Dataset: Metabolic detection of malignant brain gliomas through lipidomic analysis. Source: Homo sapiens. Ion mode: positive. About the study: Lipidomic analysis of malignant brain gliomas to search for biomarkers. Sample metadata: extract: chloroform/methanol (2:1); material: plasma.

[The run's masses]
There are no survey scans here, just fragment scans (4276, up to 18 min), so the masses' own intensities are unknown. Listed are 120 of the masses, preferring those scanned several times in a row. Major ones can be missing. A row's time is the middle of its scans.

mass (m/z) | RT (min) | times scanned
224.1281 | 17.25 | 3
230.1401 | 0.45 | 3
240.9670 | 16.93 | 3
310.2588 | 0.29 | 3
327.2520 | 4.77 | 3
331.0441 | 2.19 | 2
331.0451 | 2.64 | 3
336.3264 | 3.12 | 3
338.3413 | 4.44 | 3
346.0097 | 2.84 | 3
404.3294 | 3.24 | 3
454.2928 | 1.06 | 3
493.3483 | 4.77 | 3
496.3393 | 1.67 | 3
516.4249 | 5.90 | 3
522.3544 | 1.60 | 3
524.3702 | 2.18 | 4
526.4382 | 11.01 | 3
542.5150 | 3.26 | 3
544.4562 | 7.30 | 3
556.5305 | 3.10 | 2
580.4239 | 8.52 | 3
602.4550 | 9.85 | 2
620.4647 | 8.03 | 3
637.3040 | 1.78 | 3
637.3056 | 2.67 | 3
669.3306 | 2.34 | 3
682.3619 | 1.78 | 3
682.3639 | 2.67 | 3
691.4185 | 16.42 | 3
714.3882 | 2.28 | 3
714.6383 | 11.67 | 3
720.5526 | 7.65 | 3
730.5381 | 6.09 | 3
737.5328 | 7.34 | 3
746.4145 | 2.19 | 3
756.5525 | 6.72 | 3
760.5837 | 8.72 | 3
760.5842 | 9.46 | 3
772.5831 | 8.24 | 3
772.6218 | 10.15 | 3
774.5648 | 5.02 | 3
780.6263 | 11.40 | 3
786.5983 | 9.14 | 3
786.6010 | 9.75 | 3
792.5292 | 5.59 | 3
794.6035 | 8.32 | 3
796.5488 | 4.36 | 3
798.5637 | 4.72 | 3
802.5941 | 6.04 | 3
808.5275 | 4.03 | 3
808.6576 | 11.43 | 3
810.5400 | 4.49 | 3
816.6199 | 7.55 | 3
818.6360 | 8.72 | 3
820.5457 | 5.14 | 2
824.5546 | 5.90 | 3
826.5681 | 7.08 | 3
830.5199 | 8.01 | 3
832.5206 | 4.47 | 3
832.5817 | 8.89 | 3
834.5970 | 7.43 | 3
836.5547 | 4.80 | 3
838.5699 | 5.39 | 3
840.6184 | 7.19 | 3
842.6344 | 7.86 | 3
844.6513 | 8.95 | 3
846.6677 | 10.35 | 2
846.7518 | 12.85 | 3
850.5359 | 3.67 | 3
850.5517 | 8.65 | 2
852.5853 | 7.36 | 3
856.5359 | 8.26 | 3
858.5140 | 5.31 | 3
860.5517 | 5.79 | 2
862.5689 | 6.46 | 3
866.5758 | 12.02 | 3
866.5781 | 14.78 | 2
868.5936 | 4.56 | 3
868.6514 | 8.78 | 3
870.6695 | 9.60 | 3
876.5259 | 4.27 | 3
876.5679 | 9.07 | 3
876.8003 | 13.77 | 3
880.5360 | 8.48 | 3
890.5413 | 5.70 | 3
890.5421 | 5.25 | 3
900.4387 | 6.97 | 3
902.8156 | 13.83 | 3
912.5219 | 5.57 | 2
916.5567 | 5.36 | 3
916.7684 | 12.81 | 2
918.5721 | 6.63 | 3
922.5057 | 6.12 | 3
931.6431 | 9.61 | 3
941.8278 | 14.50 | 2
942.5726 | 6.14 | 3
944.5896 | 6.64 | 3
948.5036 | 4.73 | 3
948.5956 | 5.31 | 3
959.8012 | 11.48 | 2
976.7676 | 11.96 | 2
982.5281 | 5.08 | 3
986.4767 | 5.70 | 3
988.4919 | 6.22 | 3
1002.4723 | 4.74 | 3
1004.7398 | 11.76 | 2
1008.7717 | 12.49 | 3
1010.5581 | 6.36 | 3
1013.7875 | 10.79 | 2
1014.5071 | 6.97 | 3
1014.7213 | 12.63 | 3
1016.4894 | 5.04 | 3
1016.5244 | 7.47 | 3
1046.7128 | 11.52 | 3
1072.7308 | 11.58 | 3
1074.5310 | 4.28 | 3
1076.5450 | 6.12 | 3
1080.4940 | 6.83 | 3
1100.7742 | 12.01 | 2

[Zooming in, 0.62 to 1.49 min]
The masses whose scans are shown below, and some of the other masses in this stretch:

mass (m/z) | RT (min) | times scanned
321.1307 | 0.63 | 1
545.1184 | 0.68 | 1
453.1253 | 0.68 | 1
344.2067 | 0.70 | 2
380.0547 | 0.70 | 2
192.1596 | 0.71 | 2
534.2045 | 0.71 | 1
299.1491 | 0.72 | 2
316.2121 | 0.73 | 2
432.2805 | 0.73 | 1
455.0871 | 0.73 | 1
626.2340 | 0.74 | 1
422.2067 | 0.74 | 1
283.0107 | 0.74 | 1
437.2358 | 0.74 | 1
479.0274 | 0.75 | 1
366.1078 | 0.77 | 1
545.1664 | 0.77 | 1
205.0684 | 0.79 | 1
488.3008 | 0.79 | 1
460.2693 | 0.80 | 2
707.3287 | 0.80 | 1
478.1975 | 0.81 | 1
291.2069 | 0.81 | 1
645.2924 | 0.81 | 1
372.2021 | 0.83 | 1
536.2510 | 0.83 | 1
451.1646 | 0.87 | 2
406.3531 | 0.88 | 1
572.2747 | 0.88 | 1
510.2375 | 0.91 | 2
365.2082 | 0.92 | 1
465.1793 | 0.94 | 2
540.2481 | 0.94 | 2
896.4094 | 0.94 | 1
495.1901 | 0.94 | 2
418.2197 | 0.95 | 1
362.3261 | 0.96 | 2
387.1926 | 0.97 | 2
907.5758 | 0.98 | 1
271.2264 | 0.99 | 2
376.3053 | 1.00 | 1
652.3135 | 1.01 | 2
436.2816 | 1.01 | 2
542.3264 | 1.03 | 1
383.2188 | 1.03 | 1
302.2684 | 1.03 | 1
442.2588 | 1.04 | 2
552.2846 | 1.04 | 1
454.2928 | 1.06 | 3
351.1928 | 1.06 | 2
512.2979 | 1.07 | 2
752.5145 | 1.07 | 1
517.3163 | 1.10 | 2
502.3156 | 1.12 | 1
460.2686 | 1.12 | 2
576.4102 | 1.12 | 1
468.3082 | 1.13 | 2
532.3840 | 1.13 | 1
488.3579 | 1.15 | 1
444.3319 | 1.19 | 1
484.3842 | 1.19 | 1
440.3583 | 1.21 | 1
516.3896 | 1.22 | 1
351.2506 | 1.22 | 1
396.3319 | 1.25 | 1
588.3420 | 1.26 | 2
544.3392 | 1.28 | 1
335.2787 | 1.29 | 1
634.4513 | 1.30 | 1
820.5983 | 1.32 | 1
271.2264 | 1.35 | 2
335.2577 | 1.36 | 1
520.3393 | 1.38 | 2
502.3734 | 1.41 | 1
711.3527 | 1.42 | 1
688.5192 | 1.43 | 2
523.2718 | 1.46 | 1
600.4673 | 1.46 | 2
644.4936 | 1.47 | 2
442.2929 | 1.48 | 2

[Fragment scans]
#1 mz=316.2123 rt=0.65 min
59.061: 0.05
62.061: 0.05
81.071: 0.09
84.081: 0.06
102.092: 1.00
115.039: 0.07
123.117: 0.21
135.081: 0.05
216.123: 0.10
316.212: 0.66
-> Ion C16H30NO5+, likely [M+H]+ of C16H29NO5; structure open.
Assigned peaks: m/z 316.212 C16H30NO5+ (precursor); m/z 216.123 C10H18NO4+ (loss of C6H12O); m/z 135.081 C9H11O+; m/z 123.117 C9H15+ (loss of C7H15NO5); m/z 115.039 C5H7O3+; m/z 102.092 C5H12NO+; m/z 84.081 C5H10N+; m/z 81.071 C6H9+; m/z 62.061 C2H8NO+
Ranked candidates for C16H29NO5 [M+H]+: 11% COC(=O)CCC(=O)OCCN1C(C)(C)CC(O)CC1(C)C; 3% CC1(C)CC(OC(=O)CCCC(=O)O)CC(C)(C)N1CCO (in silico); 3% COC(=O)CCC(=O)OC1CC(C)(C)N(CCO)C(C)(C)C1 (in silico); 83% other

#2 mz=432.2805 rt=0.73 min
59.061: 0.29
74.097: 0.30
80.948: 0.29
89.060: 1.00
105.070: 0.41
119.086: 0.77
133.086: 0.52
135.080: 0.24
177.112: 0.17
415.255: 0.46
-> Ion formula probably C18H42NO10+. This spectrum alone may not be enough to confirm it.
Assigned peaks: m/z 415.255 C18H39O10+ (loss of NH3); m/z 177.112 C8H17O4+; m/z 135.080 C9H11O+; m/z 133.086 C6H13O3+; m/z 119.086 C9H11+; m/z 105.070 C8H9+; m/z 89.060 C4H9O2+

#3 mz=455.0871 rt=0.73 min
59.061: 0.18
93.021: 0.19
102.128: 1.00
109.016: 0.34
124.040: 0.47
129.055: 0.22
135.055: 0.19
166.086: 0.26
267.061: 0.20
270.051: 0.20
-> Tentative formulas, best first: C17H19N4O9S+, score 0.18. By mass alone: 102.128 C6H16N+, 59.061 C2H7N2+.

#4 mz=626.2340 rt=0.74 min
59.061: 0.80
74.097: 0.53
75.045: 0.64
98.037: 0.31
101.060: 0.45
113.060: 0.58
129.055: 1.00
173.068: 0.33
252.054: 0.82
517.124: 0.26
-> By mass alone: 75.045 C3H7O2+, 74.097 C4H12N+, 59.061 C2H7N2+.

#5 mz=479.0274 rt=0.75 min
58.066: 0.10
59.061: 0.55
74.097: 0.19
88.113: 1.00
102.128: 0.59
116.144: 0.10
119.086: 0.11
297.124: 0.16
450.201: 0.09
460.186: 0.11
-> By mass alone: 119.086 C9H11+, 116.144 C7H18N+, 102.128 C6H16N+, 88.113 C5H14N+, 74.097 C4H12N+, 59.061 C2H7N2+, 58.066 C3H8N+.

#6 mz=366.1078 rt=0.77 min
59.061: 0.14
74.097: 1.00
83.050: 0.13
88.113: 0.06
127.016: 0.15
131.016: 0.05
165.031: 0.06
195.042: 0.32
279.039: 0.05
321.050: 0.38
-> Precursor loses C2H7N to 321.050. By mass alone: 88.113 C5H14N+, 83.050 C5H7O+, 74.097 C4H12N+, 59.061 C2H7N2+.

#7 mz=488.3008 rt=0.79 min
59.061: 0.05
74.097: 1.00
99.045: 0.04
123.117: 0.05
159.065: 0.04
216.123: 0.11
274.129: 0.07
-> Tentative formulas, best first: C28H42NO6+, score 0.62. If C28H42NO6+: assigned product ions: 274.129 C12H20NO6+, 216.123 C10H18NO4+, 159.065 C7H11O4+, 123.117 C9H15+, 99.045 C5H7O2+, 74.097 C4H12N+.

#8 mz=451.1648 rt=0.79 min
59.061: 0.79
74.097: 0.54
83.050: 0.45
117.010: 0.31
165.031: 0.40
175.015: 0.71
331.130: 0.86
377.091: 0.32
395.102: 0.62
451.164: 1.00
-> Tentative formulas, best first: C21H28N2O7P+, score 0.09. By mass alone: 83.050 C5H7O+, 74.097 C4H12N+, 59.061 C2H7N2+.

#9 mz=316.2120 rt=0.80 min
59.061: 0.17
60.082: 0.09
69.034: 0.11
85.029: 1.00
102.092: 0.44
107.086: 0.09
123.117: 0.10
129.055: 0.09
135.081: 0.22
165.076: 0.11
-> CAR 9:1;O, C16H29NO5, [M+H]+; acylcarnitine by its class-specific fragments. Only the carbons, unsaturation and extra oxygens of the chain are known.
Assigned peaks: m/z 165.076 C6H13O5+ (loss of C10H17N); m/z 135.081 C9H11O+; m/z 129.055 C6H9O3+ (loss of C10H21NO2); m/z 123.117 C9H15+ (loss of C7H15NO5); m/z 107.086 C8H11+; m/z 102.092 C5H12NO+; m/z 85.029 C4H5O2+; m/z 69.034 C4H5O+; m/z 60.082 C3H10N+

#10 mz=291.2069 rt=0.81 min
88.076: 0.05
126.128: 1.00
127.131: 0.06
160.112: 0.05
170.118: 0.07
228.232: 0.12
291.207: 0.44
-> Ion C17H27N2O2+, likely [M+H]+ of C17H26N2O2; structure open.
Assigned peaks: m/z 291.207 C17H27N2O2+ (precursor); m/z 170.118 C9H16NO2+ (loss of C8H11N); m/z 160.112 C11H14N+ (loss of C6H13NO2); m/z 126.128 C8H16N+ (loss of C9H11NO2); m/z 88.076 C4H10NO+

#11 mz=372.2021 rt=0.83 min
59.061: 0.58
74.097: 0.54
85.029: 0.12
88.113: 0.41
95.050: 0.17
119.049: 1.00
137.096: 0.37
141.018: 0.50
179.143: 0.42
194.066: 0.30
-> Ion formula probably C18H30NO7+.
Assigned peaks: m/z 194.066 C6H12NO6+ (loss of C12H18O); m/z 179.143 C12H19O+ (loss of C6H11NO6); m/z 141.018 C6H5O4+; m/z 137.096 C9H13O+; m/z 119.049 C8H7O+; m/z 95.050 C6H7O+; m/z 85.029 C4H5O2+

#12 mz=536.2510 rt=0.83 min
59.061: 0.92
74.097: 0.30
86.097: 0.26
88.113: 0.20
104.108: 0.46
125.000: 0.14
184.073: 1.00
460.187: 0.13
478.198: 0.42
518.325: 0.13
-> By mass alone: 104.108 C5H14NO+, 88.113 C5H14N+, 86.097 C5H12N+, 74.097 C4H12N+, 59.061 C2H7N2+.

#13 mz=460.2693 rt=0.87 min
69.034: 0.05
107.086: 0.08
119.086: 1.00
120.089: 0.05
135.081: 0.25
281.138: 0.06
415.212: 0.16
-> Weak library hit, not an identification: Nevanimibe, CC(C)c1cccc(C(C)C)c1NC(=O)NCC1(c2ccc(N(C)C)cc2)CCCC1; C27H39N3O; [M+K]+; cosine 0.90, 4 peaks. Tentative formulas, best first: C26H38NO6+, score 0.60. If C26H38NO6+: assigned ions: 415.212 C24H31O6+, 281.138 C15H21O5+, 135.081 C9H11O+, 119.086 C9H11+, 107.086 C8H11+, 69.034 C4H5O+. Precursor loses C2H7N to 415.212.

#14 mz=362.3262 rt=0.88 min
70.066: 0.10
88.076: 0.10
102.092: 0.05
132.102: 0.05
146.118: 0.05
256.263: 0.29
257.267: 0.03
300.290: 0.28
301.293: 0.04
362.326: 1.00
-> Tentatively CCCCCCCCCCCCN(CCOCCO)CCOCCO or a related isomer (C20H43NO4, [M+H]+). Class: Organonitrogen compounds.
Assigned peaks: m/z 362.326 C20H44NO4+ (precursor); m/z 300.290 C18H38NO2+ (loss of C2H6O2); m/z 256.263 C16H34NO+ (loss of C4H10O3); m/z 146.118 C7H16NO2+; m/z 132.102 C6H14NO2+; m/z 102.092 C5H12NO+; m/z 88.076 C4H10NO+; m/z 70.066 C4H8N+

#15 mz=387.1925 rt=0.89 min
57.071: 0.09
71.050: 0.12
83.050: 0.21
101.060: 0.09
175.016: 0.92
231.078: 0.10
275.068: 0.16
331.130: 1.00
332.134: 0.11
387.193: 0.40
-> Ion formula probably C21H27N2O5+.
Assigned peaks: m/z 387.193 C21H27N2O5+ (precursor); m/z 331.130 C17H19N2O5+ (loss of C4H8); m/z 275.068 C13H11N2O5+ (loss of C8H16); m/z 231.078 C12H11N2O3+ (loss of C9H16O2); m/z 101.060 C5H9O2+; m/z 83.050 C5H7O+; m/z 71.050 C4H7O+; m/z 57.071 C4H9+

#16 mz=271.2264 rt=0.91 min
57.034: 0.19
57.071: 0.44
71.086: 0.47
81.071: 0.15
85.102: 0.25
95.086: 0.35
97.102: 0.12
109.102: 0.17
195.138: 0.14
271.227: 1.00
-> Tentatively the lipid MG 13:0 (C16H32O4, [M+H-H2O]+).
Assigned peaks: m/z 271.227 C16H31O3+ (precursor); m/z 109.102 C8H13+ (loss of C8H18O3); m/z 97.102 C7H13+ (loss of C9H18O3); m/z 95.086 C7H11+ (loss of C9H20O3); m/z 85.102 C6H13+ (loss of C10H18O3); m/z 81.071 C6H9+ (loss of C10H22O3); m/z 71.086 C5H11+; m/z 57.071 C4H9+; m/z 57.034 C3H5O+

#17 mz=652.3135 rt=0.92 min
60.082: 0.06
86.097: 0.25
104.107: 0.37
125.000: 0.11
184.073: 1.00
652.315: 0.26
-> By mass alone: 104.107 C5H14NO+, 86.097 C5H12N+, 60.082 C3H10N+.

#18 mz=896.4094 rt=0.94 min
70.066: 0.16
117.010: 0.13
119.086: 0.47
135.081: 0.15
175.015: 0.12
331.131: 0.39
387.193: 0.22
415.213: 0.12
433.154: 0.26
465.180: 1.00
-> By mass alone: 119.086 C9H11+, 70.066 C4H8N+.

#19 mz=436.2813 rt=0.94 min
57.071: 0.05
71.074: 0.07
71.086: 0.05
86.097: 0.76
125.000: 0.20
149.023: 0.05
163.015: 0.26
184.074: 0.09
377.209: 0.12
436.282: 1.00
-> Tentatively the lipid LPC 13:0 (C21H44NO7P, [M+H-H2O]+). This ion alone may not settle the call.
Assigned peaks: m/z 436.282 C21H43NO6P+ (precursor); m/z 377.209 C18H34O6P+ (loss of C3H9N); m/z 163.015 C5H8O4P+; m/z 149.023 C8H5O3+; m/z 125.000 C2H6O4P+; m/z 86.097 C5H12N+; m/z 71.086 C5H11+; m/z 57.071 C4H9+

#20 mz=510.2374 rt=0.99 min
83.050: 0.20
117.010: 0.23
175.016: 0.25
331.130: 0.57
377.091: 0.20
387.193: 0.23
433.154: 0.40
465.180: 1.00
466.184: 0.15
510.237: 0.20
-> Precursor loses C2H7N to 465.180. By mass alone: 83.050 C5H7O+.

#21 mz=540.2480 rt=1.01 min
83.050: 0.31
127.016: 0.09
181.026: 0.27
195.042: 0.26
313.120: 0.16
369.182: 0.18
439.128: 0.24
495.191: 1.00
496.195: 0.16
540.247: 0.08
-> Precursor loses C2H7N to 495.191. By mass alone: 83.050 C5H7O+.

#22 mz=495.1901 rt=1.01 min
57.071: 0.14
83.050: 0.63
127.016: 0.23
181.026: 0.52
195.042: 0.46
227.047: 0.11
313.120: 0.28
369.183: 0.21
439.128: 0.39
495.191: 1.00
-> Precursor loses C4H8 to 439.128. By mass alone: 83.050 C5H7O+, 57.071 C4H9+.

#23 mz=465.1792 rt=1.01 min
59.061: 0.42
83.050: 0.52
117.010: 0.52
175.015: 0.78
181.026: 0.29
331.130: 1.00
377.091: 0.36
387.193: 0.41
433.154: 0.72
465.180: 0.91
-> Precursor loses CH4O to 433.154. By mass alone: 83.050 C5H7O+, 59.061 C2H7N2+.

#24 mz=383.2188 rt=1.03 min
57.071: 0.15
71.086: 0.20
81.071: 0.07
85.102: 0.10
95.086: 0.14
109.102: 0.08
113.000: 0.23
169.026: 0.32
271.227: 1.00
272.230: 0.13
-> Ion C17H36O7P+, likely [M+H]+ of C17H35O7P; structure open. Class: Glycerophospholipids.
Assigned peaks: m/z 271.227 C16H31O3+ (loss of CH5O4P); m/z 169.026 C4H10O5P+; m/z 113.000 CH6O4P+; m/z 109.102 C8H13+; m/z 95.086 C7H11+; m/z 85.102 C6H13+; m/z 81.071 C6H9+; m/z 71.086 C5H11+; m/z 57.071 C4H9+
Ranked candidates for C17H35O7P [M+H]+: 15% CCCCCCCCCCCCC(=O)OCC(O)COP(=O)(O)OC (in silico); 85% other

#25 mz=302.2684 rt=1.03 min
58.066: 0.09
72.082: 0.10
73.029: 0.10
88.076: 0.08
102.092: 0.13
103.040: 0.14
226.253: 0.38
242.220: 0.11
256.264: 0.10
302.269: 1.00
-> Ion C17H36NO3+, likely [M+H]+ of C17H35NO3; structure open.
Assigned peaks: m/z 302.269 C17H36NO3+ (precursor); m/z 256.264 C16H34NO+ (loss of CH2O2); m/z 226.253 C15H32N+ (loss of C2H4O3); m/z 103.040 C4H7O3+ (loss of C13H29N); m/z 102.092 C5H12NO+; m/z 88.076 C4H10NO+; m/z 73.029 C3H5O2+; m/z 72.082 C4H10N+; m/z 58.066 C3H8N+

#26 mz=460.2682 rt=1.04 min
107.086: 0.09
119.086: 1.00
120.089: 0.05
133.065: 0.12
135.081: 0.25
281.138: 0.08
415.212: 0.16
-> Tentative formulas, best first: C26H38NO6+, score 0.63. If C26H38NO6+: peaks explained: 415.212 C24H31O6+, 281.138 C15H21O5+, 135.081 C9H11O+, 133.065 C9H9O+, 119.086 C9H11+, 107.086 C8H11+. Precursor loses C2H7N to 415.212.

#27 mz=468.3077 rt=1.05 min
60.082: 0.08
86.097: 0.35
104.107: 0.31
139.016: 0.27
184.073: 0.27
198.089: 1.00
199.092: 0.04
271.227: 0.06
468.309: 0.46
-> Tentatively CCCCCCCCCCCCC(=O)OCC(O)COP(=O)(OC)OCC[N+](C)(C)C or a related isomer (C22H47NO7P, [M]+). Class: Glycerophospholipids.
Assigned peaks: m/z 468.309 C22H47NO7P+ (precursor); m/z 271.227 C16H31O3+ (loss of C6H16NO4P); m/z 198.089 C6H17NO4P+; m/z 139.016 C3H8O4P+; m/z 104.107 C5H14NO+; m/z 86.097 C5H12N+; m/z 60.082 C3H10N+

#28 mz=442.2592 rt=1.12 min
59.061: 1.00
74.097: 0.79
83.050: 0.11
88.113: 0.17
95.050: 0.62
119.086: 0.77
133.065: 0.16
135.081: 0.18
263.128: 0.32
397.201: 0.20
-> By mass alone: 119.086 C9H11+, 88.113 C5H14N+, 83.050 C5H7O+, 74.097 C4H12N+, 59.061 C2H7N2+.

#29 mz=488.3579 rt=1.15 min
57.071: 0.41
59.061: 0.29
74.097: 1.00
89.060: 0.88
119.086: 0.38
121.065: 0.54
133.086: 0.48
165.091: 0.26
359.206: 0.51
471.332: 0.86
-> The ion is C26H50NO7+. Class: Benzene and substituted derivatives.
Assigned peaks: m/z 471.332 C26H47O7+ (loss of NH3); m/z 359.206 C18H31O7+ (loss of C8H19N); m/z 165.091 C10H13O2+; m/z 121.065 C8H9O+; m/z 119.086 C9H11+; m/z 57.071 C4H9+

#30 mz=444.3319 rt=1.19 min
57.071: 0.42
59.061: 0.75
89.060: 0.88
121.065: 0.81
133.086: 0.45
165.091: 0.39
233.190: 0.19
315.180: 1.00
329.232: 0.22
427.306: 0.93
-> The ion is C24H46NO6+. Class: Benzene and substituted derivatives.
Assigned peaks: m/z 427.306 C24H43O6+ (loss of NH3); m/z 329.232 C18H33O5+ (loss of C6H13NO); m/z 315.180 C16H27O6+ (loss of C8H19N); m/z 233.190 C16H25O+; m/z 165.091 C10H13O2+; m/z 121.065 C8H9O+; m/z 57.071 C4H9+

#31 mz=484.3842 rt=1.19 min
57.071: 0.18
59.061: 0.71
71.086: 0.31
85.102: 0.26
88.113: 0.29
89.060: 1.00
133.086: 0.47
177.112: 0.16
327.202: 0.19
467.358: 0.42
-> The ion is C24H54NO8+. Class: Organooxygen compounds.
Assigned peaks: m/z 467.358 C24H51O8+ (loss of NH3); m/z 327.202 C14H31O8+ (loss of C10H23N); m/z 177.112 C8H17O4+; m/z 133.086 C6H13O3+; m/z 89.060 C4H9O2+; m/z 85.102 C6H13+; m/z 71.086 C5H11+; m/z 57.071 C4H9+

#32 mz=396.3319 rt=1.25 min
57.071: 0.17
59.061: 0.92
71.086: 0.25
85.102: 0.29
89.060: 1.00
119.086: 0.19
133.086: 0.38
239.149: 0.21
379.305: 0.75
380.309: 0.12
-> Ion C20H46NO6+, likely [M+NH4]+ of C20H42O6; structure open. Class: Organooxygen compounds.
Assigned peaks: m/z 379.305 C20H43O6+ (loss of NH3); m/z 239.149 C10H23O6+ (loss of C10H23N); m/z 133.086 C6H13O3+; m/z 119.086 C9H11+; m/z 89.060 C4H9O2+; m/z 85.102 C6H13+; m/z 71.086 C5H11+; m/z 57.071 C4H9+
Ranked candidates for C20H42O6 [M+NH4]+: 52% 2-[2-[2-[2-(2-decoxyethoxy)ethoxy]ethoxy]ethoxy]ethanol, CCCCCCCCCCOCCOCCOCCOCCOCCO; 6% CCCCC(C)CCCCOCCOCCOCCOCCOCCO; 5% CCCCCCC(C)CCOCCOCCOCCOCCOCCO; 4% CC(C)CCCCCCCOCCOCCOCCOCCOCCO; 4% CCCCCC(C)CCCOCCOCCOCCOCCOCCO; 29% other

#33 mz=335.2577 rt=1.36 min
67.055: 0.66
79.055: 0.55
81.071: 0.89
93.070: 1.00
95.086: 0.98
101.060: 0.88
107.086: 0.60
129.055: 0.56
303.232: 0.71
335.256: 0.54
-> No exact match. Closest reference: FA 20:4;O ([M+H]+ 321.2424), shifted by +14.0157 (+CH2). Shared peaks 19, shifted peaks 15. So [M+H]+ of C21H34O3. Reads as one more CH2 (methylated form or homolog). The scaffold is a hypothesis.
Assigned peaks: m/z 335.256 C21H35O3+ (precursor); m/z 303.232 C20H31O2+ (loss of CH4O); m/z 129.055 C6H9O3+; m/z 107.086 C8H11+; m/z 101.060 C5H9O2+; m/z 95.086 C7H11+; m/z 93.070 C7H9+; m/z 81.071 C6H9+; m/z 79.055 C6H7+; m/z 67.055 C5H7+

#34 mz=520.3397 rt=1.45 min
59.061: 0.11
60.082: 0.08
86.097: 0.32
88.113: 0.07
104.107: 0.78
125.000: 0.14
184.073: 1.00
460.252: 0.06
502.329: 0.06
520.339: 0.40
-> Ion C26H51NO7P+, likely [M+H]+ of C26H50NO7P; structure open. Class: Glycerophospholipids.
Assigned peaks: m/z 520.339 C26H51NO7P+ (precursor); m/z 502.329 C26H49NO6P+ (loss of H2O); m/z 125.000 C2H6O4P+; m/z 104.107 C5H14NO+; m/z 88.113 C5H14N+; m/z 86.097 C5H12N+; m/z 60.082 C3H10N+

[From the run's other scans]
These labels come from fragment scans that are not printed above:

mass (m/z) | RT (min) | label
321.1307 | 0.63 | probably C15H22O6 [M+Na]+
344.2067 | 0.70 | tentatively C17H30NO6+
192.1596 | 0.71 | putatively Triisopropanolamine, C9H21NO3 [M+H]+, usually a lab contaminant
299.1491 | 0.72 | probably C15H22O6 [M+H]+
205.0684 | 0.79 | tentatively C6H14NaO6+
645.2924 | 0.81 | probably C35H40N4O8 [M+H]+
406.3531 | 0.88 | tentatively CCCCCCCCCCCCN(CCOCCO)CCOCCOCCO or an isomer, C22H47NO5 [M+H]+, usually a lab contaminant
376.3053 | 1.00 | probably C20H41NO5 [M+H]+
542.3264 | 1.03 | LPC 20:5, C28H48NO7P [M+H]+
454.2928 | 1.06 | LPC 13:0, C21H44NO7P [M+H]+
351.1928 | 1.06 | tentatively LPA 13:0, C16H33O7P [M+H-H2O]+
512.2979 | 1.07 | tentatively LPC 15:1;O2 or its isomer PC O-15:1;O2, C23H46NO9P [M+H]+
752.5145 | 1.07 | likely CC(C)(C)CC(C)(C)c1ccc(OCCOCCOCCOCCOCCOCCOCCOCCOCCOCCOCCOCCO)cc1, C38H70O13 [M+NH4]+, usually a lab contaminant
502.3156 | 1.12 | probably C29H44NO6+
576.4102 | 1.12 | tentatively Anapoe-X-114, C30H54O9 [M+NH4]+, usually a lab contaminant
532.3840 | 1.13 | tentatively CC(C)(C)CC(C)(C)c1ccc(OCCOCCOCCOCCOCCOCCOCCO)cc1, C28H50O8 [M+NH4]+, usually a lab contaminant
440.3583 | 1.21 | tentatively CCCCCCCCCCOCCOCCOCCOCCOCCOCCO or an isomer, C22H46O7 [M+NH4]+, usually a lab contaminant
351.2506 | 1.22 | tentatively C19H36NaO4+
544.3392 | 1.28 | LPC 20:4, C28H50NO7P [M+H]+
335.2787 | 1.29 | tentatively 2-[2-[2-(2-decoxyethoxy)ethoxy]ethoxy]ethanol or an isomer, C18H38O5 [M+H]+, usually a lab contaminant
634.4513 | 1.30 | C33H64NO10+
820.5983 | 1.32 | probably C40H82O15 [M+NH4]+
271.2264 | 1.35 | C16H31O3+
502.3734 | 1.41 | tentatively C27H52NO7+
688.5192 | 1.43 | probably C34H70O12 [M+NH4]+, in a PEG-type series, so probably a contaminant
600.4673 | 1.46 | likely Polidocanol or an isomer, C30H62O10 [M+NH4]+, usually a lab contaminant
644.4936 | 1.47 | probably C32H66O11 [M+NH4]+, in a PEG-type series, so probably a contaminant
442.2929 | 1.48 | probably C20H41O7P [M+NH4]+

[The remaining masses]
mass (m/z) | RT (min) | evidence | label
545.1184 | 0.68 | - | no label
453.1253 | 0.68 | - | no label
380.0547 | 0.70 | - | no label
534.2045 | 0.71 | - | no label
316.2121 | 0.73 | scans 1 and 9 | CAR 9:1;O, C16H29NO5 [M+H]+
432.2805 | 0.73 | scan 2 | tentatively C18H42NO10+
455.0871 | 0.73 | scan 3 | no label
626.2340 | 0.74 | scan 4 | no label
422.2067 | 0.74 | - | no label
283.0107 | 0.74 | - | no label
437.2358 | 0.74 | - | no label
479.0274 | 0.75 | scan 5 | no label
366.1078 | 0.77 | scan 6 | no label
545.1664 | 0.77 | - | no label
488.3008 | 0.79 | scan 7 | no label
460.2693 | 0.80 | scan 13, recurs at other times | no label (perhaps background, or a peak's tail)
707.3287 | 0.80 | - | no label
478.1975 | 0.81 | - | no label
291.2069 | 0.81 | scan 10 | probably C17H26N2O2 [M+H]+
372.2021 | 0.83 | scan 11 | tentatively C18H30NO7+
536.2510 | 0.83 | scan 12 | no label
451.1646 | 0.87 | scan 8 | no label
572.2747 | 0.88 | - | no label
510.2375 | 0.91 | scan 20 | no label
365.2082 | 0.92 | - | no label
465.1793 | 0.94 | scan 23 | no label
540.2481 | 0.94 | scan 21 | no label
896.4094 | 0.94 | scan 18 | no label
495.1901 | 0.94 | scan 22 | no label
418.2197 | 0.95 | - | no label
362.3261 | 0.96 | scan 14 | tentatively CCCCCCCCCCCCN(CCOCCO)CCOCCO or an isomer, C20H43NO4 [M+H]+, usually a lab contaminant
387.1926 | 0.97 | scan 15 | tentatively C21H27N2O5+
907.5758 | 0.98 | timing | probably [2M+H]+ of the molecule that gives 454.2928 (LPC 13:0)
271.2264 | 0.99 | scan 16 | tentatively MG 13:0, C16H32O4 [M+H-H2O]+, often an added standard
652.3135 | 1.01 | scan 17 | no label
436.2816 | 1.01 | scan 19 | tentatively LPC 13:0, C21H44NO7P [M+H-H2O]+, often an added standard
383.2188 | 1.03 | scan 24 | probably C17H35O7P [M+H]+
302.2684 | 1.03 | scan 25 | probably C17H35NO3 [M+H]+
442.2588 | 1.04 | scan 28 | no label
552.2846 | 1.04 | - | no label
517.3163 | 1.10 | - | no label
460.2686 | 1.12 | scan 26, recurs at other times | no label (perhaps background, or a peak's tail)
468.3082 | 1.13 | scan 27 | tentatively CCCCCCCCCCCCC(=O)OCC(O)COP(=O)(OC)OCC[N+](C)(C)C or an isomer, C22H47NO7P [M]+
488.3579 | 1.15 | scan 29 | C26H50NO7+
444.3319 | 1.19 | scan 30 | C24H46NO6+
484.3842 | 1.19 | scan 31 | C24H54NO8+
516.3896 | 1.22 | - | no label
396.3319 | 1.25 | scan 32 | probably C20H42O6 [M+NH4]+
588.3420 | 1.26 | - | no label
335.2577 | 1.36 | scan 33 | probably C21H34O3 [M+H]+
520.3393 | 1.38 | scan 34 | probably C26H50NO7P [M+H]+
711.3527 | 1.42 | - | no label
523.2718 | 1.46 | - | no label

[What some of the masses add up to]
- At 1.06 min, 2 masses probably come from one molecule, LPC 13:0 (C21H44NO7P): 454.2928 [M+H]+ and 907.5758 [2M+H]+.